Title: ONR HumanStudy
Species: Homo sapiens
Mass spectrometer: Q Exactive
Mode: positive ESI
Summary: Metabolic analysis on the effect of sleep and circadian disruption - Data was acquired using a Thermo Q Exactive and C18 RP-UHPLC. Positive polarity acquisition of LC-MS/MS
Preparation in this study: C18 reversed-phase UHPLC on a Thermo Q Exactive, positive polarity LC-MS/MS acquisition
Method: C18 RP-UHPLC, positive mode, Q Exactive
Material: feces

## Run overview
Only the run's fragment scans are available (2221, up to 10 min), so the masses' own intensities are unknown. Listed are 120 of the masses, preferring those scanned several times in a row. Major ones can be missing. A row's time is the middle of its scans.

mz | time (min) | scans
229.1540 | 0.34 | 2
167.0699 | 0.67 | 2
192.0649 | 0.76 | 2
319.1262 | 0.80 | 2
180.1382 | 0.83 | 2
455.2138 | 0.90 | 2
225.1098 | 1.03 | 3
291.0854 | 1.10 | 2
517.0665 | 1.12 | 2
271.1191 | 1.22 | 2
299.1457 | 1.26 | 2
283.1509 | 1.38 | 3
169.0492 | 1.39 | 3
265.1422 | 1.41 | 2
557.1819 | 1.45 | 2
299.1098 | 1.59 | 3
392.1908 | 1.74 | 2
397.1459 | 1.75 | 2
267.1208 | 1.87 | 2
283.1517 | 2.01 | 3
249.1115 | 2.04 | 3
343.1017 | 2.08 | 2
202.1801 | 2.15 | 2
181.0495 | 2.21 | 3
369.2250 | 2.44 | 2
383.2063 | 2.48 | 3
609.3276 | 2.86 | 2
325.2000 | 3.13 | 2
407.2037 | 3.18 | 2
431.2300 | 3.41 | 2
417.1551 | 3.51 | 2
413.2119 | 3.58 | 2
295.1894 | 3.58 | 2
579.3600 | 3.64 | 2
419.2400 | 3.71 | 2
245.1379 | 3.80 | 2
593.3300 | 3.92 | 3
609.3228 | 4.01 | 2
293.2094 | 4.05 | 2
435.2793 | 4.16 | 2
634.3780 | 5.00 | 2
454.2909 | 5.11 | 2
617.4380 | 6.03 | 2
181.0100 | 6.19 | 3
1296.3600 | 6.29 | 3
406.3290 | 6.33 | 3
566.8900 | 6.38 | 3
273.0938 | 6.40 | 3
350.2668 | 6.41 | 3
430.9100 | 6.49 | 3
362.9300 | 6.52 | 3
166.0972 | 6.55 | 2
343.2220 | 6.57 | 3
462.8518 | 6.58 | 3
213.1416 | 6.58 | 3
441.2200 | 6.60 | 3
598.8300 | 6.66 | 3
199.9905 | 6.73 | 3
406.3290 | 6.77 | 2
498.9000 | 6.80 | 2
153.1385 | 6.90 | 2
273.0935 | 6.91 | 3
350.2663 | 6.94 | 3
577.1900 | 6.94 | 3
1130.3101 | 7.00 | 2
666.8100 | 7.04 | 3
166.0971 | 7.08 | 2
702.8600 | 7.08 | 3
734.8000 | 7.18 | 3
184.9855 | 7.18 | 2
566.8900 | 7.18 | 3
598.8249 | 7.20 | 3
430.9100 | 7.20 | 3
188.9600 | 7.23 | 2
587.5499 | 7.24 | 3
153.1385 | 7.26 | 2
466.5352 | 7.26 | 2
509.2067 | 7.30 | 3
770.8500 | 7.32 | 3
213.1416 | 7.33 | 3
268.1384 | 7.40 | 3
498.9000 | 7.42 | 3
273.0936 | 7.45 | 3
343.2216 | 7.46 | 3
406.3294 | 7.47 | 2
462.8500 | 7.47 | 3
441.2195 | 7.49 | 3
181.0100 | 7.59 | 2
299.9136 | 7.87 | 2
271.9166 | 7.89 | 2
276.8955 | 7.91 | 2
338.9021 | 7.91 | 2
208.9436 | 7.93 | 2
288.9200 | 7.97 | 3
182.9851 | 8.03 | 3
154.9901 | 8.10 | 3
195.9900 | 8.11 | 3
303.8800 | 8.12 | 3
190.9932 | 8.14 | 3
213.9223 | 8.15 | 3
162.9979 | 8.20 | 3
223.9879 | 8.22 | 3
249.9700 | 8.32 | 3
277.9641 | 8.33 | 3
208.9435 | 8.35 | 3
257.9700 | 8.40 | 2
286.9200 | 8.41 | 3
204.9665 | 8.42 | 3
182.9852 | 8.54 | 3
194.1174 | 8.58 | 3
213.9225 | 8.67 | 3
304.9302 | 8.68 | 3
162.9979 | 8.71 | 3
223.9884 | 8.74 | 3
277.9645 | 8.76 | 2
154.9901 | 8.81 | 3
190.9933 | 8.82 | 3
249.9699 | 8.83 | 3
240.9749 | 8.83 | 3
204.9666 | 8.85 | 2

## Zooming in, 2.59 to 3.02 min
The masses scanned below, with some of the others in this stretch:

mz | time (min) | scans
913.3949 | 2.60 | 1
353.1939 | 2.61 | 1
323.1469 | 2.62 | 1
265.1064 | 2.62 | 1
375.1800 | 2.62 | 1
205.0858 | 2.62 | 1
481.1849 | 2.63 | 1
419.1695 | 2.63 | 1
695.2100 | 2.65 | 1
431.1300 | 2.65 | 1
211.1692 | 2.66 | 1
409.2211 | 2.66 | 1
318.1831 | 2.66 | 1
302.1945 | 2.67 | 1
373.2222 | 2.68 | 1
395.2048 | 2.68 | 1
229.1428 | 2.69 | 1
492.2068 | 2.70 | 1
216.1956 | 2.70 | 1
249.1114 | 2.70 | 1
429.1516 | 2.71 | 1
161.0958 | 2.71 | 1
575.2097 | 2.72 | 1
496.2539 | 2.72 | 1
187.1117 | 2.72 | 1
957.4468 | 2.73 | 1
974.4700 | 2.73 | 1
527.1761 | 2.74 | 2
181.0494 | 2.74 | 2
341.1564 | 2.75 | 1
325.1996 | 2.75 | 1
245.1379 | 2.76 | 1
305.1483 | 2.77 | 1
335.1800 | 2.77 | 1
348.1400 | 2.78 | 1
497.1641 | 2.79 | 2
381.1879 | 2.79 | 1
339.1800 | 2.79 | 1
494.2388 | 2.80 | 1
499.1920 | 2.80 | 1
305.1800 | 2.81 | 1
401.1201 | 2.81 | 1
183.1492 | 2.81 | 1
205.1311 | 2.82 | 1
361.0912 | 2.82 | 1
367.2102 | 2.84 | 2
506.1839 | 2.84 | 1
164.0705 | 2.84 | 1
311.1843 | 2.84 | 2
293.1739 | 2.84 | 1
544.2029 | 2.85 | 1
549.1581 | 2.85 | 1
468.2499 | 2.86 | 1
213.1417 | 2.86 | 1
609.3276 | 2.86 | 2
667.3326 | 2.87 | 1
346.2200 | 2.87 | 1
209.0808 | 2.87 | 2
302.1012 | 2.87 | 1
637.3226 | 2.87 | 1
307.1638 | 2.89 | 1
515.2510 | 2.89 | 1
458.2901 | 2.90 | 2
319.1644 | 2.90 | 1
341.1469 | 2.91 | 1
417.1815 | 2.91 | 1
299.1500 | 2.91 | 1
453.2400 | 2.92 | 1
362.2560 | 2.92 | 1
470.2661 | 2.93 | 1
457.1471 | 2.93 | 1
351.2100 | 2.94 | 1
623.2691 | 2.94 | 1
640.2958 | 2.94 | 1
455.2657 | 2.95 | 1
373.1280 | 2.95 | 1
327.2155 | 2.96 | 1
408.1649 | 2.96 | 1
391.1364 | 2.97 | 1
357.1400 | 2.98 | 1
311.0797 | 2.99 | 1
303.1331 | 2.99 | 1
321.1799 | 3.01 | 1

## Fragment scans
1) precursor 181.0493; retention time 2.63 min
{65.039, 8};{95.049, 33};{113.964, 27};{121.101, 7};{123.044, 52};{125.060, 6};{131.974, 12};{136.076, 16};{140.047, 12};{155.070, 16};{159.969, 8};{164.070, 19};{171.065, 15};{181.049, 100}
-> Composition C9H9O4+; not identified further. May be an in-source fragment.
Annotated peaks: 181.049 precursor; 140.047 C7H8O3+•; 125.060 C7H9O2+ (C2O2 lost); 123.044 C7H7O2+ (C2H2O2 lost); 95.049 C6H7O+ (C3H2O3 lost); 65.039 C5H5+ (C4H4O4 lost)

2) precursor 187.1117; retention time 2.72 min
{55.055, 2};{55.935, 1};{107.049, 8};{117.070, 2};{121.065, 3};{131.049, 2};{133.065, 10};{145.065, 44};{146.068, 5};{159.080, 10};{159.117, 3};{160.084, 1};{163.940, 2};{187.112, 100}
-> Composition C13H15O+; not identified further.
Annotated peaks: 187.112 precursor; 159.117 C12H15+ (CO lost); 159.080 C11H11O+ (C2H4 lost); 145.065 C10H9O+ (C3H6 lost); 133.065 C9H9O+ (C4H6 lost); 131.049 C9H7O+ (C4H8 lost); 121.065 C8H9O+ (C5H6 lost); 117.070 C9H9+ (C4H6O lost); 107.049 C7H7O+ (C6H8 lost); 55.055 C4H7+ (C9H8O lost)

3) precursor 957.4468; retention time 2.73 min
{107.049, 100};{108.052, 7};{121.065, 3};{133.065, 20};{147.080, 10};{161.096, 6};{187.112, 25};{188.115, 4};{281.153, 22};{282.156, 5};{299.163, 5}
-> Composition C50H69O18+; not identified further.
Annotated peaks: 299.163 C19H23O3+; 281.153 C19H21O2+; 187.112 C13H15O+; 161.096 C11H13O+; 147.080 C10H11O+; 133.065 C9H9O+; 107.049 C7H7O+

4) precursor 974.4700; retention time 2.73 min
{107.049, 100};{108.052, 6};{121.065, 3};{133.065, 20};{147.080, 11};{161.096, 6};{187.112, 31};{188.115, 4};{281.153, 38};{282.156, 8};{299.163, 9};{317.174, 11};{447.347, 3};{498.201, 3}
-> Tentatively OCC1OC(OC(CCc2ccc(O)cc2)CC(O)CCc2ccc(O)cc2)C(O)C(O)C1O or a related isomer (C25H34O9, [2M+NH4]+). Another ion of the same compound would help confirm this.
Annotated peaks: 317.174 C19H25O4+; 299.163 C19H23O3+; 281.153 C19H21O2+; 187.112 C13H15O+; 161.096 C11H13O+; 147.080 C10H11O+; 133.065 C9H9O+; 107.049 C7H7O+

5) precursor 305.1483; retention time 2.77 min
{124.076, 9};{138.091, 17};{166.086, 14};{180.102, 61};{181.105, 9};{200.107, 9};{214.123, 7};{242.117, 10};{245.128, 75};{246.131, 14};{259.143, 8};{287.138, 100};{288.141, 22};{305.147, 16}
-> Likely formula C16H20N2O4 ([M+H]+, ion C16H21N2O4+).
Annotated peaks: 305.147 precursor; 287.138 C16H19N2O3+ (H2O lost); 259.143 C15H19N2O2+ (CH2O2 lost); 245.128 C14H17N2O2+ (C2H4O2 lost); 242.117 C15H16NO2+ (CH5NO2 lost); 214.123 C14H16NO+ (C2H5NO3 lost); 200.107 C13H14NO+ (C3H7NO3 lost); 180.102 C10H14NO2+ (C6H7NO2 lost); 166.086 C9H12NO2+ (C7H9NO2 lost); 138.091 C8H12NO+ (C8H9NO3 lost); 124.076 C7H10NO+ (C9H11NO3 lost)

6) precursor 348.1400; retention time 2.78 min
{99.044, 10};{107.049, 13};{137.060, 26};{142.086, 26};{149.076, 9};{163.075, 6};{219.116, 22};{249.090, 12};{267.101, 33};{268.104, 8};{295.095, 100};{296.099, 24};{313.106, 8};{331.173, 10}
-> Formula candidates: C11H27NO9P+, score 0.09. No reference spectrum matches.

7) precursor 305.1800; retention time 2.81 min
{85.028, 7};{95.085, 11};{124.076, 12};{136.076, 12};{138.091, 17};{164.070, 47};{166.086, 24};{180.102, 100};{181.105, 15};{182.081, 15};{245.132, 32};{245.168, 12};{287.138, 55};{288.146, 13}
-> Small ions: 95.085 C7H11+, 85.028 C4H5O2+. No confident formula. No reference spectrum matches.

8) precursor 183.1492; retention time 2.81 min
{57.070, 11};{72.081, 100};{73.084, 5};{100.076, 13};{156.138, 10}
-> Composition C10H19N2O+; not identified further.
Annotated peaks: 156.138 C9H18NO+ (HCN lost); 100.076 C5H10NO+ (C5H9N lost); 72.081 C4H10N+ (C6H9NO lost); 57.070 C4H9+ (C6H10N2O lost)

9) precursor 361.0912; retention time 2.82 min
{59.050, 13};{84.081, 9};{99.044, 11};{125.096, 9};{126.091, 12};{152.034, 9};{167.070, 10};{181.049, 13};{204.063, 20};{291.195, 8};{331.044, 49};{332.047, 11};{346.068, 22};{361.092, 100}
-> Small ions: 84.081 C5H10N+, 59.050 C3H7O+. Often a marker: 84.081 (lysine or pipecolate immonium); isomers are possible. No confident formula. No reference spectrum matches.

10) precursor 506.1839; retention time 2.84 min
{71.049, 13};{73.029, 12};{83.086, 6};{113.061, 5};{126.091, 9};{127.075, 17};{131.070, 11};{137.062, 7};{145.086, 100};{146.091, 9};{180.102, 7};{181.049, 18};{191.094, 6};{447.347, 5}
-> Small ions: 83.086 C6H11+, 73.029 C3H5O2+. No confident formula. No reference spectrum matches.

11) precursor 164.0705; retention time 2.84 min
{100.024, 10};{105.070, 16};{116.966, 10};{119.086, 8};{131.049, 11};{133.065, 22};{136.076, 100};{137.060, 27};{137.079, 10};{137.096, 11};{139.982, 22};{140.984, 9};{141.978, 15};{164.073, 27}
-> Likely formula C9H9NO2 ([M+H]+, ion C9H10NO2+).
Annotated peaks: 137.060 C8H9O2+ (HCN lost); 136.076 C8H10NO+ (CO lost); 105.070 C8H9+ (CHNO2 lost)

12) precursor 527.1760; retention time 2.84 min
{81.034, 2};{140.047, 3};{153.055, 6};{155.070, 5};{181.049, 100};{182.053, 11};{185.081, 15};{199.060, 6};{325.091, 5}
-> Tentatively COc1cc(C(=O)OCC2OC(Oc3cc(OC)c(OC)c(OC)c3)C(O)C(O)C2O)cc(OC)c1O or a related isomer (C24H30O13, [M+H]+). Likely class: Tannins.
Ranked candidates for C24H30O13 [M+H]+: COc1cc(C(=O)OCC2OC(Oc3cc(OC)c(OC)c(OC)c3)C(O)C(O)C2O)cc(OC)c1O, p=0.12; COc1cc(OC)c(OC2OC(COC(=O)c3cc(OC)c(O)c(OC)c3)C(O)C(O)C2O)c(OC)c1 (in silico), p=0.04; other, p=0.84
Annotated peaks: 325.091 C15H17O8+; 199.060 C9H11O5+; 185.081 C9H13O4+; 181.049 C9H9O4+; 155.070 C8H11O3+; 153.055 C8H9O3+

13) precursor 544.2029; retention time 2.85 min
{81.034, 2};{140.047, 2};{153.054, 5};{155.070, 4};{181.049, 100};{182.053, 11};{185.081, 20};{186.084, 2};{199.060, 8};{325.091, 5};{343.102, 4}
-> Tentatively COc1cc(C(=O)OCC2OC(Oc3cc(OC)c(OC)c(OC)c3)C(O)C(O)C2O)cc(OC)c1O or a related isomer (C24H30O13, [M+NH4]+). Likely class: Tannins.
Ranked candidates for C24H30O13 [M+NH4]+: COc1cc(C(=O)OCC2OC(Oc3cc(OC)c(OC)c(OC)c3)C(O)C(O)C2O)cc(OC)c1O, p=0.38; other, p=0.62
Annotated peaks: 325.091 C15H17O8+; 199.060 C9H11O5+; 185.081 C9H13O4+; 181.049 C9H9O4+; 155.070 C8H11O3+; 153.054 C8H9O3+

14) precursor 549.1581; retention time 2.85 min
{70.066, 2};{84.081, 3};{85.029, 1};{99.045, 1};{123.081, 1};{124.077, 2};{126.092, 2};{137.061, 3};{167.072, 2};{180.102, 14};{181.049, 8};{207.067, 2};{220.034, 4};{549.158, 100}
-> Appears at about the same time as scan 13, and together they fit one molecule, C24H30O13, as [M+NH4]+ there and [M+Na]+ here. From this scan alone: Small ions: 126.092 C7H12NO+, 99.045 C5H7O2+, 85.029 C4H5O2+, 84.081 C5H10N+, 70.066 C4H8N+. Often a marker: 84.081 (lysine or pipecolate immonium); isomers are possible. No confident formula. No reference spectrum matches.

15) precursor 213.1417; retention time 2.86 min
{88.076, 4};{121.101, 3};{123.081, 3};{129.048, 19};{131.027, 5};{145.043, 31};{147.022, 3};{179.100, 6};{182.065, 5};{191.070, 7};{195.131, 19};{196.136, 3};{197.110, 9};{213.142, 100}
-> Precursor loses H2O to 195.131. Small ions: 121.101 C9H13+. No confident formula. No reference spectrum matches.

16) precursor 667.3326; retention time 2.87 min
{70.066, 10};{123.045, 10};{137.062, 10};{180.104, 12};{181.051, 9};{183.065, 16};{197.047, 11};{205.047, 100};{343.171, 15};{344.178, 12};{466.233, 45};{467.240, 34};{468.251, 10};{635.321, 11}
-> Small ions: 123.045 C7H7O2+, 70.066 C4H8N+. No confident formula. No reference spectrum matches.

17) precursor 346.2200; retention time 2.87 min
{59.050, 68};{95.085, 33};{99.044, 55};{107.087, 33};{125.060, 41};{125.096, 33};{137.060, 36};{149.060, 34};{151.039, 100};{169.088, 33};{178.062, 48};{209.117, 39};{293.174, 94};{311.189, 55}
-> Ion formula probably C17H32NO6+. A better scan would help confirm this.
Annotated peaks: 293.174 C17H25O4+ (2 H2O + NH3 lost); 178.062 C10H10O3+•; 169.088 C12H11N+•; 151.039 C8H7O3+; 149.060 C9H9O2+; 137.060 C8H9O2+; 125.060 C7H9O2+; 107.087 C8H11+; 99.044 C5H7O2+; 95.085 C7H11+; 59.050 C3H7O+

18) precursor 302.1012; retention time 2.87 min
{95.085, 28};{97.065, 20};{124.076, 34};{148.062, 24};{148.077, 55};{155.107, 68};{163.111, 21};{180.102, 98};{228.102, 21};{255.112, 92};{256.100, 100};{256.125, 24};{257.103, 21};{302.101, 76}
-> Precursor loses C2H2O3 to 228.102. Small ions: 95.085 C7H11+. No confident formula. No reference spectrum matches.

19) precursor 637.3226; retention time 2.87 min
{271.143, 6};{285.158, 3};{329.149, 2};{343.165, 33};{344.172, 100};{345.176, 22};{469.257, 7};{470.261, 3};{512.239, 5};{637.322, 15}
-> Likely formula C17H22N2O4 ([2M+H]+, ion C34H45N4O8+). Another ion of the same compound would help confirm this.
Annotated peaks: 637.322 precursor; 343.165 C19H23N2O4+; 271.143 C16H19N2O2+

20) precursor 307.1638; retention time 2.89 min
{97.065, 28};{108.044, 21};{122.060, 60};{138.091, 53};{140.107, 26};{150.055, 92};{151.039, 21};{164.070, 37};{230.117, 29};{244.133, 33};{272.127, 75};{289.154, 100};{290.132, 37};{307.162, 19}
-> Composition C16H23N2O4+; not identified further.
Annotated peaks: 307.162 precursor; 289.154 C16H21N2O3+ (H2O lost); 272.127 C16H18NO3+ (H2O + NH3 lost); 244.133 C15H18NO2+ (CH5NO2 lost); 230.117 C14H16NO2+ (C2H7NO2 lost); 164.070 C9H10NO2+ (C7H13NO2 lost); 151.039 C8H7O3+ (C8H16N2O lost); 150.055 C8H8NO2+ (C8H15NO2 lost); 140.107 C8H14NO+ (C8H9NO3 lost); 138.091 C8H12NO+ (C8H11NO3 lost); 122.060 C7H8NO+ (C9H15NO3 lost); 108.044 C6H6NO+ (C10H17NO3 lost); 97.065 C6H9O+

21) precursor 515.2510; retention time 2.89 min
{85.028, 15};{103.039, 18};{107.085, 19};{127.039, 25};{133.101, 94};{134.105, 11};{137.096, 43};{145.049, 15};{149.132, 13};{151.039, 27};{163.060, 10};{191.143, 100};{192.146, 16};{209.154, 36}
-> Likely formula C25H38O11 ([M+H]+, ion C25H39O11+). Likely class: Saccharolipids.
Ranked candidates for C25H38O11 [M+H]+: CC1=CC(=O)CC(C)(C)C1C=CC(C)OC1OC(CO)C(O)C(OC(=O)CC(C)(O)CC(=O)O)C1O (in silico), p=0.08; CC1=CC(=O)CC(C)(C)C1C=CC(C)OC1OC(COC(=O)CC(C)(O)CC(=O)O)C(O)C(O)C1O (in silico), p=0.07; other, p=0.85
Annotated peaks: 209.154 C13H21O2+; 191.143 C13H19O+; 163.060 C6H11O5+; 151.039 C8H7O3+; 149.132 C11H17+; 145.049 C6H9O4+; 137.096 C9H13O+; 133.101 C10H13+; 127.039 C6H7O3+; 107.085 C8H11+; 103.039 C4H7O3+; 85.028 C4H5O2+

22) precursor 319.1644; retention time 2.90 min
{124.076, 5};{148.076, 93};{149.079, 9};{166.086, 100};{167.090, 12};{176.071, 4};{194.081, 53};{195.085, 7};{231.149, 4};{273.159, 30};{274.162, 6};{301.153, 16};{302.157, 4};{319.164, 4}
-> Likely formula C17H22N2O4 ([M+H]+, ion C17H23N2O4+).
Annotated peaks: 319.164 precursor; 301.153 C17H21N2O3+ (H2O lost); 273.159 C16H21N2O2+ (CH2O2 lost); 231.149 C14H19N2O+ (C3H4O3 lost); 194.081 C10H12NO3+ (C7H11NO lost); 176.071 C10H10NO2+ (C7H13NO2 lost); 166.086 C9H12NO2+ (C8H11NO2 lost); 148.076 C9H10NO+ (C8H13NO3 lost); 124.076 C7H10NO+ (C10H13NO3 lost)

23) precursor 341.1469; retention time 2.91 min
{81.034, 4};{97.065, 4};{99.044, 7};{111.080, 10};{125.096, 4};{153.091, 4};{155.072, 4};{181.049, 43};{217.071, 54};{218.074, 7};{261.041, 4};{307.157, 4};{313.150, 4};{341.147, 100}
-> Comes out with scan 22, and the two masses fit one molecule, C17H22N2O4, as [M+H]+ there and [M+Na]+ here. So this ion is probably C17H22N2NaO4+.
Annotated peaks: 341.147 precursor; 313.150 C16H22N2NaO3+ (CO lost); 217.071 C10H12NNaO3+•; 181.049 C9H9O4+ (C8H13N2Na lost); 153.091 C9H13O2+ (C8H9N2NaO2 lost); 111.080 C7H11O+; 99.044 C5H7O2+; 97.065 C6H9O+; 81.034 C5H5O+

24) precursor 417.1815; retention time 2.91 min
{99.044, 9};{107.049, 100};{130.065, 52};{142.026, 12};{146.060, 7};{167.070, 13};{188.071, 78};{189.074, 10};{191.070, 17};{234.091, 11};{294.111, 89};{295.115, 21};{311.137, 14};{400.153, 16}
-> Likely formula C25H24N2O4 ([M+H]+, ion C25H25N2O4+).
Annotated peaks: 400.153 C25H22NO4+ (NH3 lost); 311.137 C18H19N2O3+ (C7H6O lost); 294.111 C18H16NO3+ (C7H9NO lost); 234.091 C16H12NO+ (C9H13NO3 lost); 191.070 C11H11O3+; 188.071 C11H10NO2+; 167.070 C9H11O3+; 146.060 C9H8NO+; 142.026 C6H6O4+•; 130.065 C9H8N+; 107.049 C7H7O+; 99.044 C5H7O2+

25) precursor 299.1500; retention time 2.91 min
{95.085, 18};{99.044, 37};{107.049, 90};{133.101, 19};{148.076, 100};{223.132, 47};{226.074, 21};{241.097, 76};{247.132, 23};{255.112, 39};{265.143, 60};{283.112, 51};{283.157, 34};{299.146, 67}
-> Small ions: 133.101 C10H13+, 95.085 C7H11+. Formula candidates: C16H19N4O2+, score 0.47. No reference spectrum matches.

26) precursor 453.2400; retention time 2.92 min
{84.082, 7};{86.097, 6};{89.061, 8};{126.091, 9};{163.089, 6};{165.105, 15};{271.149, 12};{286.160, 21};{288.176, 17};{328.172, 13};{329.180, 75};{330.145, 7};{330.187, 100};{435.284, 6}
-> Small ions: 89.061 C4H9O2+, 86.097 C5H12N+, 84.082 C5H10N+. No confident formula. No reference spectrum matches.

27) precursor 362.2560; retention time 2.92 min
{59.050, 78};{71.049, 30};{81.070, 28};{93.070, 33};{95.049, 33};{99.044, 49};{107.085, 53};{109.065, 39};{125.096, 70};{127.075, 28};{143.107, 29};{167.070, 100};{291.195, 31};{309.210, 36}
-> Likely formula C18H32O6 ([M+NH4]+, ion C18H36NO6+). A better scan would help confirm this.
Ranked candidates for C18H32O6 [M+NH4]+: delta14-10-PhytoF, CCC(O)C=CC1OC(C(O)CCCCCCCC(=O)O)CC1O, p=0.04; delta14-9-PhytoF, CCC(O)C=CC(O)C1CC(O)C(CCCCCCCC(=O)O)O1, p=0.04; FA 18:2+4O, CCC(O)C1CC(O)C(C=CC(O)CCCCCCCC(=O)O)O1, p=0.03; other, p=0.89
Annotated peaks: 291.195 C18H27O3+; 167.070 C9H11O3+; 143.107 C8H15O2+; 127.075 C7H11O2+; 109.065 C7H9O+; 107.085 C8H11+; 99.044 C5H7O2+; 95.049 C6H7O+; 93.070 C7H9+; 81.070 C6H9+; 71.049 C4H7O+; 59.050 C3H7O+

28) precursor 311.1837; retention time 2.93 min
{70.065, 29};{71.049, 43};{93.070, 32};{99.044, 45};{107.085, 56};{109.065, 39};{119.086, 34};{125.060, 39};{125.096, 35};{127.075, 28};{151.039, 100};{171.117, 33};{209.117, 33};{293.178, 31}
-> Small ions: 171.117 C13H15+, 119.086 C9H11+, 107.085 C8H11+, 93.070 C7H9+, 70.065 C4H8N+. Often a marker: 70.065 (proline immonium); isomers are possible. No confident formula. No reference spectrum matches.

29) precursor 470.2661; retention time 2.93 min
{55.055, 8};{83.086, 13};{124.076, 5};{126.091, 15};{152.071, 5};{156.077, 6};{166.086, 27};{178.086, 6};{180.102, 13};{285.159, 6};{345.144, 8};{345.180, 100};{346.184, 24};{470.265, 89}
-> Small ions: 83.086 C6H11+, 55.055 C4H7+. No confident formula. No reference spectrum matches.

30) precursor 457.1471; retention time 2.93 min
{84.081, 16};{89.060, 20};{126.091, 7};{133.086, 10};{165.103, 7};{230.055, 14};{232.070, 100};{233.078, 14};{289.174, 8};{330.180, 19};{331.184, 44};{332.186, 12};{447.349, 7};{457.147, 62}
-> Small ions: 89.060 C4H9O2+, 84.081 C5H10N+. Often a marker: 89.060 (polyethylene glycol unit), 84.081 (lysine or pipecolate immonium); isomers are possible. No confident formula. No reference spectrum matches.

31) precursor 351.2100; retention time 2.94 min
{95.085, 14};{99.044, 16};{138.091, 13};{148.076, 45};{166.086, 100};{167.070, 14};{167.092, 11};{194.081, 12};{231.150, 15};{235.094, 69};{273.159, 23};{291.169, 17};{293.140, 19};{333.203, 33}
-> Small ions: 95.085 C7H11+. No confident formula. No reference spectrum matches.

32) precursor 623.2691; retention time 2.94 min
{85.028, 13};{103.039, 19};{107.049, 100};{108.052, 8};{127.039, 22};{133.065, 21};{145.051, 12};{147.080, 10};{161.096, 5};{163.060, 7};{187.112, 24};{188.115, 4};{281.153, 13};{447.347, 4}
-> Likely formula C31H42O13 ([M+H]+, ion C31H43O13+).
Annotated peaks: 281.153 C19H21O2+; 187.112 C13H15O+; 163.060 C6H11O5+; 161.096 C11H13O+; 147.080 C10H11O+; 133.065 C9H9O+; 127.039 C6H7O3+; 107.049 C7H7O+; 103.039 C4H7O3+; 85.028 C4H5O2+

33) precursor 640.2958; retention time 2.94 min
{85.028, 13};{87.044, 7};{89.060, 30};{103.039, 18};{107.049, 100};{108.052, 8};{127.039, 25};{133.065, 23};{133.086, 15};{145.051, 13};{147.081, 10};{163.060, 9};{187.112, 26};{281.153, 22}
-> Elutes with scan 32, and together they fit one molecule, C31H42O13, as [M+H]+ there and [M+NH4]+ here. That would make the ion C31H46NO13+.
Annotated peaks: 281.153 C19H21O2+; 187.112 C13H15O+; 163.060 C6H11O5+; 147.081 C10H11O+; 133.086 C6H13O3+; 133.065 C9H9O+; 127.039 C6H7O3+; 107.049 C7H7O+; 103.039 C4H7O3+; 89.060 C4H9O2+; 87.044 C4H7O2+; 85.028 C4H5O2+

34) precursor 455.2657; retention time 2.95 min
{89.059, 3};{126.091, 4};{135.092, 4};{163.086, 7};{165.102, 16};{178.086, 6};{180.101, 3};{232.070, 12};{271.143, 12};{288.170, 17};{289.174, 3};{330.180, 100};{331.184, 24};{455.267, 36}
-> Composition C25H35N4O4+; not identified further.
Annotated peaks: 455.267 precursor; 330.180 C18H24N3O3+ (C7H11NO lost); 288.170 C16H22N3O2+ (C9H13NO2 lost); 271.143 C16H19N2O2+ (C9H16N2O2 lost); 232.070 C11H10N3O3+; 178.086 C10H12NO2+; 165.102 C9H13N2O+; 163.086 C9H11N2O+

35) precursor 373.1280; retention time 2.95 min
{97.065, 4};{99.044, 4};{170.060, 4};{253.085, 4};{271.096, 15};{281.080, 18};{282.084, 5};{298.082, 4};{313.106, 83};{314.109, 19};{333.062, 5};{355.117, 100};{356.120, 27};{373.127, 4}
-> Likely formula C20H20O7 ([M+H]+, ion C20H21O7+).
Annotated peaks: 373.127 precursor; 355.117 C20H19O6+ (H2O lost); 313.106 C18H17O5+ (C2H4O2 lost); 281.080 C17H13O4+ (C3H8O3 lost); 271.096 C16H15O4+ (C4H6O3 lost); 253.085 C16H13O3+ (C4H8O4 lost)

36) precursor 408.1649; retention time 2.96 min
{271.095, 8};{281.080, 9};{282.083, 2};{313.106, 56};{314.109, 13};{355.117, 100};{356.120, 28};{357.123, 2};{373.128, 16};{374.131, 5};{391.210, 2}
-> Tentatively COc1cc(CCC(=O)O)cc(-c2cc(CCC(=O)O)cc(OC)c2O)c1O (C20H22O8, [M+NH4]+). Likely class: Phenylpropanoic acids.
Ranked candidates for C20H22O8 [M+NH4]+: COc1cc(CCC(=O)O)cc(-c2cc(CCC(=O)O)cc(OC)c2O)c1O, p=0.64; other, p=0.36
Annotated peaks: 373.128 C20H21O7+ (H2O + NH3 lost); 355.117 C20H19O6+ (2 H2O + NH3 lost); 313.106 C18H17O5+; 281.080 C17H13O4+; 271.095 C16H15O4+ (C4H11NO4 lost)

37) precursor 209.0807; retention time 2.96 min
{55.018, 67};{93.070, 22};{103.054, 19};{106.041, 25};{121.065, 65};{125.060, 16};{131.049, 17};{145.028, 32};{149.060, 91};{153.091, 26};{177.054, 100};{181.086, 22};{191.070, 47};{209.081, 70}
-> Level 3: C11H12O4 | [M+H]+ | Sinapaldehyde or isomer | COc1cc(C=CC=O)cc(OC)c1O. Belongs to Phenols.
Annotated peaks: 209.081 precursor; 191.070 C11H11O3+ (H2O lost); 177.054 C10H9O3+ (CH4O lost); 149.060 C9H9O2+ (C2H4O2 lost); 145.028 C9H5O2+; 131.049 C9H7O+ (C2H6O3 lost); 121.065 C8H9O+ (C3H4O3 lost); 103.054 C8H7+ (C3H6O4 lost); 93.070 C7H9+ (C4H4O4 lost); 55.018 C3H3O+ (C8H10O3 lost)

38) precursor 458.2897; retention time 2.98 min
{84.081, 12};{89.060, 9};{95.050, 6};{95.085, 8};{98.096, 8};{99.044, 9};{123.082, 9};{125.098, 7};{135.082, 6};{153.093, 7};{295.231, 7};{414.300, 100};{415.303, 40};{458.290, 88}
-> Ion formula probably C27H40NO5+. The call may need more than this one scan.
Annotated peaks: 458.290 precursor; 414.300 C26H40NO3+ (CO2 lost); 99.044 C5H7O2+; 98.096 C6H12N+; 95.085 C7H11+; 95.050 C6H7O+; 84.081 C5H10N+

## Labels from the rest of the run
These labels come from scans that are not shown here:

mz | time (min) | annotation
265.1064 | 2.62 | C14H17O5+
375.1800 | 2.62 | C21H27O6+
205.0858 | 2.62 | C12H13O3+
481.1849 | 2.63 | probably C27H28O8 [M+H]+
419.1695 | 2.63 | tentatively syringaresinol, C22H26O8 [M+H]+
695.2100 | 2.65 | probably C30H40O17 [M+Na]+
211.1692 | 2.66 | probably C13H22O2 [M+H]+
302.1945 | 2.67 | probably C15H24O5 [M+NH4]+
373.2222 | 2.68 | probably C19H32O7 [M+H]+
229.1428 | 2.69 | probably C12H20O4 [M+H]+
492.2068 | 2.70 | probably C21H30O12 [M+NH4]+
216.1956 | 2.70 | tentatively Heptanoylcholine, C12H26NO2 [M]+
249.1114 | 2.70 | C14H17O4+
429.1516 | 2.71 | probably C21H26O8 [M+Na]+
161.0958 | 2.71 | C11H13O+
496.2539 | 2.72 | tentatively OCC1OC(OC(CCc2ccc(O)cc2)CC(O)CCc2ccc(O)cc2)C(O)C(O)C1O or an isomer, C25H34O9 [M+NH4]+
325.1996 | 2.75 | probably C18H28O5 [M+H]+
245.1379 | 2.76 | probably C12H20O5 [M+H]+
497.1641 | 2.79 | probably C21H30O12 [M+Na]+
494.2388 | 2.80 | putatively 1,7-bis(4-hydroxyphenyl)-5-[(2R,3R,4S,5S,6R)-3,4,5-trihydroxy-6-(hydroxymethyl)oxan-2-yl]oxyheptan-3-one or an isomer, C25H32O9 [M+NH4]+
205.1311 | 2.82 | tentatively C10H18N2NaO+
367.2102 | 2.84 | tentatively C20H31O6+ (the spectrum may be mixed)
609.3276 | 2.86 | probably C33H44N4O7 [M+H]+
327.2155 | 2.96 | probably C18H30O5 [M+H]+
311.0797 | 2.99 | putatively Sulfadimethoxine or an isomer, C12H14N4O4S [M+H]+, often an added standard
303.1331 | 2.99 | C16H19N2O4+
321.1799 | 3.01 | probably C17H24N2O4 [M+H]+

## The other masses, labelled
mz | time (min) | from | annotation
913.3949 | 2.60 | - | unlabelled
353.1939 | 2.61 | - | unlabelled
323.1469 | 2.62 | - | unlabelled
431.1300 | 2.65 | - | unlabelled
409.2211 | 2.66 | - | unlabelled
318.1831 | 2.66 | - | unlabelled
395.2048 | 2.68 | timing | probably [M+Na]+ of the molecule that gives 373.2222 (C19H32O7)
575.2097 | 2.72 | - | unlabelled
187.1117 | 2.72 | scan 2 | C13H15O+
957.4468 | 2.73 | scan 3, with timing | probably [2M+H]+ of the molecule that gives 496.2539 (C25H34O9)
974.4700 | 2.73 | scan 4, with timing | probably [2M+NH4]+ of the molecule that gives 496.2539 (C25H34O9)
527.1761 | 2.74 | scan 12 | tentatively COc1cc(C(=O)OCC2OC(Oc3cc(OC)c(OC)c(OC)c3)C(O)C(O)C2O)cc(OC)c1O or an isomer, C24H30O13 [M+H]+
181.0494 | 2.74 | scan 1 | C9H9O4+
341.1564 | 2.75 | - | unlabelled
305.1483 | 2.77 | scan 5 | probably C16H20N2O4 [M+H]+
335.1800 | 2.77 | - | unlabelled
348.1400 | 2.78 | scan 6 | unlabelled
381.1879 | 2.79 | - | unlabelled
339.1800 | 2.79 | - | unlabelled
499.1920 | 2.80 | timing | probably [M+Na]+ of the molecule that gives 494.2388 (C25H32O9)
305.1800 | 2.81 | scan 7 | unlabelled
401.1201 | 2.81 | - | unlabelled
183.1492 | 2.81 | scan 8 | C10H19N2O+
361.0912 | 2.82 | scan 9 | unlabelled
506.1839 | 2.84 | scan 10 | unlabelled
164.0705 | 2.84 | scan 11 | probably C9H9NO2 [M+H]+
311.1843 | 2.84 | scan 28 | unlabelled
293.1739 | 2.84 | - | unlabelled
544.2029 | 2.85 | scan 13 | tentatively COc1cc(C(=O)OCC2OC(Oc3cc(OC)c(OC)c(OC)c3)C(O)C(O)C2O)cc(OC)c1O or an isomer, C24H30O13 [M+NH4]+
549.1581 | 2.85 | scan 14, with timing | probably [M+Na]+ of the molecule that gives 544.2029 (C24H30O13)
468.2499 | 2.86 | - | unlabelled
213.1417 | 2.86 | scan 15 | unlabelled
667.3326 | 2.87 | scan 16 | unlabelled
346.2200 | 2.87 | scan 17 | tentatively C17H32NO6+
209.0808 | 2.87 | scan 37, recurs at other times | tentatively Sinapaldehyde or an isomer, C11H12O4 [M+H]+ (perhaps background, or a peak's tail)
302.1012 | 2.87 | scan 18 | unlabelled
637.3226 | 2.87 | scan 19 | probably C17H22N2O4 [2M+H]+
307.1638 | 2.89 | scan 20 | C16H23N2O4+
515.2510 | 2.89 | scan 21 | probably C25H38O11 [M+H]+
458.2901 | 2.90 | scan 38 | tentatively C27H40NO5+
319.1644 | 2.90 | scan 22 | probably C17H22N2O4 [M+H]+
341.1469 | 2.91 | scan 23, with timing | probably [M+Na]+ of the molecule that gives 319.1644 (C17H22N2O4)
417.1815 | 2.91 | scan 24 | probably C25H24N2O4 [M+H]+
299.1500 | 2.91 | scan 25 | unlabelled
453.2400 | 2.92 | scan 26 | unlabelled
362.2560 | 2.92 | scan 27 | probably C18H32O6 [M+NH4]+
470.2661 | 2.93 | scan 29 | unlabelled
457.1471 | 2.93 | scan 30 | unlabelled
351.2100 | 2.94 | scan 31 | unlabelled
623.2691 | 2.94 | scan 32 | probably C31H42O13 [M+H]+
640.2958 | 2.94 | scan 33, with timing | probably [M+NH4]+ of the molecule that gives 623.2691 (C31H42O13)
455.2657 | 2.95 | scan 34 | C25H35N4O4+
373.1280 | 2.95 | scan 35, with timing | probably [M+H-H2O]+ of the molecule that gives 408.1649 (C20H22O8)
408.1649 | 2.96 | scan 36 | tentatively COc1cc(CCC(=O)O)cc(-c2cc(CCC(=O)O)cc(OC)c2O)c1O, C20H22O8 [M+NH4]+
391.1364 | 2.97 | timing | probably [M+H]+ of the molecule that gives 408.1649 (C20H22O8)
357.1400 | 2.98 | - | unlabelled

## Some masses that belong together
- At 2.68 min, 2 masses probably come from one molecule, C19H32O7: 373.2222 [M+H]+ and 395.2048 [M+Na]+.
- At 2.72 min, 3 masses probably come from one molecule, tentatively OCC1OC(OC(CCc2ccc(O)cc2)CC(O)CCc2ccc(O)cc2)C(O)C(O)C1O or an isomer (C25H34O9): 496.2539 [M+NH4]+, 957.4468 [2M+H]+ and 974.4700 [2M+NH4]+.
- At 2.80 min, 2 masses probably come from one molecule, putatively 1,7-bis(4-hydroxyphenyl)-5-[(2R,3R,4S,5S,6R)-3,4,5-trihydroxy-6-(hydroxymethyl)oxan-2-yl]oxyheptan-3-one or an isomer (C25H32O9): 494.2388 [M+NH4]+ and 499.1920 [M+Na]+.
- At 2.85 min, 2 masses probably come from one molecule, tentatively COc1cc(C(=O)OCC2OC(Oc3cc(OC)c(OC)c(OC)c3)C(O)C(O)C2O)cc(OC)c1O or an isomer (C24H30O13): 544.2029 [M+NH4]+ and 549.1581 [M+Na]+.
- At 2.90 min, 2 masses probably come from one molecule, C17H22N2O4: 319.1644 [M+H]+ and 341.1469 [M+Na]+.
- At 2.94 min, 2 masses probably come from one molecule, C31H42O13: 623.2691 [M+H]+ and 640.2958 [M+NH4]+.
- At 2.96 min, 3 masses probably come from one molecule, tentatively COc1cc(CCC(=O)O)cc(-c2cc(CCC(=O)O)cc(OC)c2O)c1O (C20H22O8): 408.1649 [M+NH4]+, 391.1364 [M+H]+ and 373.1280 [M+H-H2O]+.